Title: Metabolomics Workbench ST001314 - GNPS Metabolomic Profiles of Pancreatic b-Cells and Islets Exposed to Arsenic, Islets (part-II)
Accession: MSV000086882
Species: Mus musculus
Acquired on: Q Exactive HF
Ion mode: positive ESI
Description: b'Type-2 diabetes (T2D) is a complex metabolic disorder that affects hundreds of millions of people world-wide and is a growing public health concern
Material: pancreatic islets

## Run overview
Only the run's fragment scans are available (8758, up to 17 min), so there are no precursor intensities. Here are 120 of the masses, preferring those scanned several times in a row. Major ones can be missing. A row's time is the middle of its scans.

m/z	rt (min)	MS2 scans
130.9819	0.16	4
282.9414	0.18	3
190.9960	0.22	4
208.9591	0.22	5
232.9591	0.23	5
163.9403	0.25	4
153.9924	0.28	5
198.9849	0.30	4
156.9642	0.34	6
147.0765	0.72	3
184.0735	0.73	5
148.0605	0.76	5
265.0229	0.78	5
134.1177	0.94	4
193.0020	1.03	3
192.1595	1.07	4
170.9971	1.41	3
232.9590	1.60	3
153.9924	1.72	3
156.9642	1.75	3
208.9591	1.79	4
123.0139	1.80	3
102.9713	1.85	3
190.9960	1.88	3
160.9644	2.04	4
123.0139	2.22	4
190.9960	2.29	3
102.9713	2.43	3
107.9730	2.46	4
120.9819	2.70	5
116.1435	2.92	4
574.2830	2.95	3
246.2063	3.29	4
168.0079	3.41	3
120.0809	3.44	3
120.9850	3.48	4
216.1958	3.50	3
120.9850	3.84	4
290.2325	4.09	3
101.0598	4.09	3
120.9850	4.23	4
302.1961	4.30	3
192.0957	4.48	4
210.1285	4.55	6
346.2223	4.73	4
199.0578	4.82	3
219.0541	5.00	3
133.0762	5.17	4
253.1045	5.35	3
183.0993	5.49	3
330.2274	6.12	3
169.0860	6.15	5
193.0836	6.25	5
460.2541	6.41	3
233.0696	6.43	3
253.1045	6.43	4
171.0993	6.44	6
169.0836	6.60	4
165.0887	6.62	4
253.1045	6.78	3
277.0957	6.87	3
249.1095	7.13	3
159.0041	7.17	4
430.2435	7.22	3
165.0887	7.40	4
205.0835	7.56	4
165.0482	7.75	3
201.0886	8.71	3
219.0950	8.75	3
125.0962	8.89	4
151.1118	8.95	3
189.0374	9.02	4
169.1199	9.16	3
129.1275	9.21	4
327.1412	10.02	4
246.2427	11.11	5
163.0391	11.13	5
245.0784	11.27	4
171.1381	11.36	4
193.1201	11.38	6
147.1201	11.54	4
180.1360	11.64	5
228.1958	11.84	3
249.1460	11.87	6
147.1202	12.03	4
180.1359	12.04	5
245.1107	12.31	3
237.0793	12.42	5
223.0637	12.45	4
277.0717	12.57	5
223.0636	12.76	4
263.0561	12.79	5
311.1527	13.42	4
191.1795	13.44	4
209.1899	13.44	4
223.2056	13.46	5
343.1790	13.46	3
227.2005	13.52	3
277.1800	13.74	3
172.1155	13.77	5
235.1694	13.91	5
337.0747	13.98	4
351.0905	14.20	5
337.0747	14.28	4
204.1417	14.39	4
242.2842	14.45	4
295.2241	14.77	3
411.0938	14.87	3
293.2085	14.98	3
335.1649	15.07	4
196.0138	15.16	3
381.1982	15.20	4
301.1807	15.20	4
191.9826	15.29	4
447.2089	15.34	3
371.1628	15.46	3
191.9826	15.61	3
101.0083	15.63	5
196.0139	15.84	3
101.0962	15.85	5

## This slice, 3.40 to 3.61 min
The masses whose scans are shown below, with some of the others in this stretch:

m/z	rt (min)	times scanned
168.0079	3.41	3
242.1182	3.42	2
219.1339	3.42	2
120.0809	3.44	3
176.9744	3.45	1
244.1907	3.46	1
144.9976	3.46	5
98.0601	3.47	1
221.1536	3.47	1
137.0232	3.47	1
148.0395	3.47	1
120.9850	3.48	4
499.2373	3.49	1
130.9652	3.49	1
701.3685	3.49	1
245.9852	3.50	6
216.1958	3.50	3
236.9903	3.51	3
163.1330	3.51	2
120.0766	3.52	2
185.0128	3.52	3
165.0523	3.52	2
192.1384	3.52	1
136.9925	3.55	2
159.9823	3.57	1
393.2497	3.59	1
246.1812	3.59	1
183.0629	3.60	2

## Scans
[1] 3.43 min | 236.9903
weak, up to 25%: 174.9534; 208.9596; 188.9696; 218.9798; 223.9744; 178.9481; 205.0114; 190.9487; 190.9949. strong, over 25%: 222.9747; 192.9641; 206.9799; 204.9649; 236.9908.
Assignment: Likely inorganic or metal-containing ion.

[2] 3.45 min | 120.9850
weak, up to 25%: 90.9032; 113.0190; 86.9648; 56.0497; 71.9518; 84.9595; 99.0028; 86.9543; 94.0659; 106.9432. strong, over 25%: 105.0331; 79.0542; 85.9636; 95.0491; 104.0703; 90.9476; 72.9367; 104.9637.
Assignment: Formula: undetermined. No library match.

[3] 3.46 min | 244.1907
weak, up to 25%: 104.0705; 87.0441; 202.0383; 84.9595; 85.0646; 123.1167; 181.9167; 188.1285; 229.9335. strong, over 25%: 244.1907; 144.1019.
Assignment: Ion C13H26NO3+, likely [M+H]+ of C13H25NO3; structure open.
Peaks:
85.0646 C5H9O+ loss of C8H17NO2
87.0441 C4H7O2+ loss of C9H19NO
104.0705 C4H10NO2+ loss of C9H16O
123.1167 C9H15+ loss of C4H11NO3
144.1019 C7H14NO2+ loss of C6H12O
188.1285 C9H18NO3+ loss of C4H8
244.1907 C13H26NO3+ (precursor)
Structure candidates for C13H25NO3 [M+H]+, most likely first:
CC(=O)OCCN1C(C)(C)CC(O)CC1(C)C (in silico) 0.13
CC1(C)CC(O)CC(C)(C)N1CCCC(=O)O 0.09
something else 0.78

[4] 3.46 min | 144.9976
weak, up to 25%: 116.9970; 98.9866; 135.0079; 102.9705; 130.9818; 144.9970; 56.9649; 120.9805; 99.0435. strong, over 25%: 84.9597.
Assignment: Likely inorganic or metal-containing ion.

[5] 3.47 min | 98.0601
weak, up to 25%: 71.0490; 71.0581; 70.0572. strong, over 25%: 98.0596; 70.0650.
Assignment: Ion C5H8NO+, likely [M+H]+ of C5H7NO; structure open.
Peaks:
70.0650 C4H8N+ loss of CO
71.0490 C4H7O+ loss of HCN
98.0596 C5H8NO+ (precursor)
Structure candidates for C5H7NO [M+H]+, most likely first:
4,5-dimethyloxazole, Cc1ncoc1C 0.26
1-ethenyl-3-methylaziridin-2-one, C=CN1C(=O)C1C 0.09
1-prop-1-enylaziridin-2-one, CC=CN1CC1=O 0.05
something else 0.60

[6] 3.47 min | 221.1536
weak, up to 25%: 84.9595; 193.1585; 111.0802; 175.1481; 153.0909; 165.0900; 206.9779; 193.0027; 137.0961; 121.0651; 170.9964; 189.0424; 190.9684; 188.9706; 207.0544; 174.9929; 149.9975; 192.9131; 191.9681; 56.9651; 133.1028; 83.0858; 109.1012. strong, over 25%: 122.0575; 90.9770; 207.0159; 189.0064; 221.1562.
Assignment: Tentative composition C14H21O2+. This spectrum alone may not be enough to confirm it. Some main peaks are unassigned, so the spectrum may be mixed.

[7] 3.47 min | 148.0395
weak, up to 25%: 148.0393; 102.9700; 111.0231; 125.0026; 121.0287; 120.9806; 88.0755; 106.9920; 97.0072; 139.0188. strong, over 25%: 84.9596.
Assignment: Probably not a sample metabolite as such: calcium adduct ion, CaC2H10N3O2+.

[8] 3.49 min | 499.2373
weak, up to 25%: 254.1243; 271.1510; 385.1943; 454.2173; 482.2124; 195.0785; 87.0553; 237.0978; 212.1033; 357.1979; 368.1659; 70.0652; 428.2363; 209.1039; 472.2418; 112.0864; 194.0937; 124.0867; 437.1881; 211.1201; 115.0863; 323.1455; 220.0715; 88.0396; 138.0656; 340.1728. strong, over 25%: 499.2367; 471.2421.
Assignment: Losses from the precursor: CO to 471.2421. Tentative formulas, best first: C20H36N4NaO9+ 0.36. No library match.

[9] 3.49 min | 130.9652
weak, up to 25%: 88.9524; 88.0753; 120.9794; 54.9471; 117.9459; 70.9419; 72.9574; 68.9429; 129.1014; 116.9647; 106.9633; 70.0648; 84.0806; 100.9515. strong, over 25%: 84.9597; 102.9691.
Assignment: Likely inorganic or metal-containing ion.

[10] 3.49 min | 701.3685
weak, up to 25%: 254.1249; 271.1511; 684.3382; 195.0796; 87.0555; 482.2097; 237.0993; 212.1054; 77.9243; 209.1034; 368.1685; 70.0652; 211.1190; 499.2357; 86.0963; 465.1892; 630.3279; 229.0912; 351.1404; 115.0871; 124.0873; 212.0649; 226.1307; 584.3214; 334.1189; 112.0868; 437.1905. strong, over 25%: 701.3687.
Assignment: Ion C27H49N12O10+, likely [M+H]+ of C27H48N12O10; structure open.
Peaks:
70.0652 C4H8N+
86.0963 C5H12N+
87.0555 C3H7N2O+
112.0868 C5H10N3+
115.0871 C5H11N2O+
124.0873 C6H10N3+
195.0796 C14H11O+
209.1034 C9H13N4O2+
211.1190 C9H15N4O2+
212.0649 C6H8N6O3+•
212.1054 C12H12N4+•
237.0993 C12H15NO4+•
254.1249 C10H16N5O3+
271.1511 C10H19N6O3+
334.1189 C19H16N3O3+
482.2097 C18H28N9O7+
499.2357 C18H31N10O7+
701.3687 C27H49N12O10+ (precursor)

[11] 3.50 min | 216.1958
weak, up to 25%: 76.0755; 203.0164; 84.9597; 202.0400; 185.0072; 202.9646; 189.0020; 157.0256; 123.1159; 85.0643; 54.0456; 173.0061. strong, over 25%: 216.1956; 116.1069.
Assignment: Ion C12H26NO2+, likely [M+H]+ of C12H25NO2; structure open.
Peaks:
76.0755 C3H10NO+ loss of C9H16O
85.0643 C5H9O+ loss of C7H17NO
116.1069 C6H14NO+ loss of C6H12O
123.1159 C9H15+
216.1956 C12H26NO2+ (precursor)
Structure candidates for C12H25NO2 [M+H]+, most likely first:
1-(2-methoxyethyl)-2,2,6,6-tetramethylpiperidin-4-ol, COCCN1C(C)(C)CC(O)CC1(C)C 0.17
1-(2-hydroxypropyl)-2,2,6,6-tetramethylpiperidin-4-ol, CC(O)CN1C(C)(C)CC(O)CC1(C)C 0.13
1-(3-hydroxypropyl)-2,2,6,6-tetramethylpiperidin-4-ol, CC1(C)CC(O)CC(C)(C)N1CCCO (in silico) 0.06
something else 0.64

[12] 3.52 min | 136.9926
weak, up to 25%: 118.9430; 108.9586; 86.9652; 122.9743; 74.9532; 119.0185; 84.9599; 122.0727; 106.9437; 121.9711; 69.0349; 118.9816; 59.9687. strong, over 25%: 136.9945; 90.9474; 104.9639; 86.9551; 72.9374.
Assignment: Likely inorganic or metal-containing ion.

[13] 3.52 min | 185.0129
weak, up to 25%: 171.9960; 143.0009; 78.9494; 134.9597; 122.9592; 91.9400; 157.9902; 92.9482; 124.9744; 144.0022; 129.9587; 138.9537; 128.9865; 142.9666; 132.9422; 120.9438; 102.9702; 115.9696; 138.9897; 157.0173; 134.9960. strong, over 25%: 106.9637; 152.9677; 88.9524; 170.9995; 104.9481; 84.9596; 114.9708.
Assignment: Likely inorganic or metal-containing ion.

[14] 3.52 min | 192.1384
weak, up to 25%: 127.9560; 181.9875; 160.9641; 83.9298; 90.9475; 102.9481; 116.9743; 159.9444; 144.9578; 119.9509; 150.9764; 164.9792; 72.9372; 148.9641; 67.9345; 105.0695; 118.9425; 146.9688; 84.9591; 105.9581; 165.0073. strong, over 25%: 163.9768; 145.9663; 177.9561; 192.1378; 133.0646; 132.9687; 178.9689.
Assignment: Tentative composition C12H18NO+. This spectrum alone may not be enough to confirm it. Some main peaks are unassigned, so the spectrum may be mixed.

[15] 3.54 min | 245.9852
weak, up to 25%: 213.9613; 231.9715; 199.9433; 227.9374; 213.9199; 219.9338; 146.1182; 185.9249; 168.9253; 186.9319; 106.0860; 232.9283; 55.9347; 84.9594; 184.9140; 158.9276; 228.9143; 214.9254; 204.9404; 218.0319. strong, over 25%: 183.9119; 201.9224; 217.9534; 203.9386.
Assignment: Likely inorganic or metal-containing ion.

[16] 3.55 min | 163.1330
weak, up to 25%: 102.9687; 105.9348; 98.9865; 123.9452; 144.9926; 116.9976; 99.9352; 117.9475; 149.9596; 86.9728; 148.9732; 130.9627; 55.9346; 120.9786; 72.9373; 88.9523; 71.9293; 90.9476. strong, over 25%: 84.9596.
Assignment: Likely inorganic or metal-containing ion.

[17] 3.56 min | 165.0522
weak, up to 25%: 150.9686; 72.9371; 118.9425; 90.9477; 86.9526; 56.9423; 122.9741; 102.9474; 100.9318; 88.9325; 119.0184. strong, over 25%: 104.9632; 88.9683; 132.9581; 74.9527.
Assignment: Likely inorganic or metal-containing ion.

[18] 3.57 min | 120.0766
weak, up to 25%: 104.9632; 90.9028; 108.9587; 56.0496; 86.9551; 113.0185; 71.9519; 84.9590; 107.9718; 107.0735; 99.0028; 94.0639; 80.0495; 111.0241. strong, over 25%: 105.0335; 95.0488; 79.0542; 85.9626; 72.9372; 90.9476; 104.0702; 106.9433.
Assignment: Formula: undetermined. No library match.

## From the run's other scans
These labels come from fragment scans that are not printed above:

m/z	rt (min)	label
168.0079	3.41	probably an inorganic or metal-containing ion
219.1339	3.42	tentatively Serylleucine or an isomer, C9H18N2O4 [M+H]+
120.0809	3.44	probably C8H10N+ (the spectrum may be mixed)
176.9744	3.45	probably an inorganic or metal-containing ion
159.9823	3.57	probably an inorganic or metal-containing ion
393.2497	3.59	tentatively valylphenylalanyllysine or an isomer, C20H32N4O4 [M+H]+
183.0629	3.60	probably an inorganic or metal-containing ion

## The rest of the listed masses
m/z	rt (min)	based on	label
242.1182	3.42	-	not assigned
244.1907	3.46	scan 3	probably C13H25NO3 [M+H]+
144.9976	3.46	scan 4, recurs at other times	probably an inorganic or metal-containing ion (perhaps background, or a peak's tail)
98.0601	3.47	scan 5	probably C5H7NO [M+H]+
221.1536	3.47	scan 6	tentatively C14H21O2+ (the spectrum may be mixed)
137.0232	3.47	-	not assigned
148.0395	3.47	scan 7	probably a calcium adduct ion
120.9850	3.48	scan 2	not assigned
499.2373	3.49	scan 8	not assigned
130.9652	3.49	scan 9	probably an inorganic or metal-containing ion
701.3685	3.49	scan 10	probably C27H48N12O10 [M+H]+
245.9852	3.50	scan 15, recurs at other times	probably an inorganic or metal-containing ion (perhaps background, or a peak's tail)
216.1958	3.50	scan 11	probably C12H25NO2 [M+H]+
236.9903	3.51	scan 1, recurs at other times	probably an inorganic or metal-containing ion (perhaps background, or a peak's tail)
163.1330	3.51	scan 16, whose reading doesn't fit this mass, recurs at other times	not assigned (perhaps background, or a peak's tail)
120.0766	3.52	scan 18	not assigned
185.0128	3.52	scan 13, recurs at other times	probably an inorganic or metal-containing ion (perhaps background, or a peak's tail)
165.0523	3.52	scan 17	probably an inorganic or metal-containing ion
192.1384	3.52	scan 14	tentatively C12H18NO+ (the spectrum may be mixed)
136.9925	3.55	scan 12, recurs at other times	probably an inorganic or metal-containing ion (perhaps background, or a peak's tail)
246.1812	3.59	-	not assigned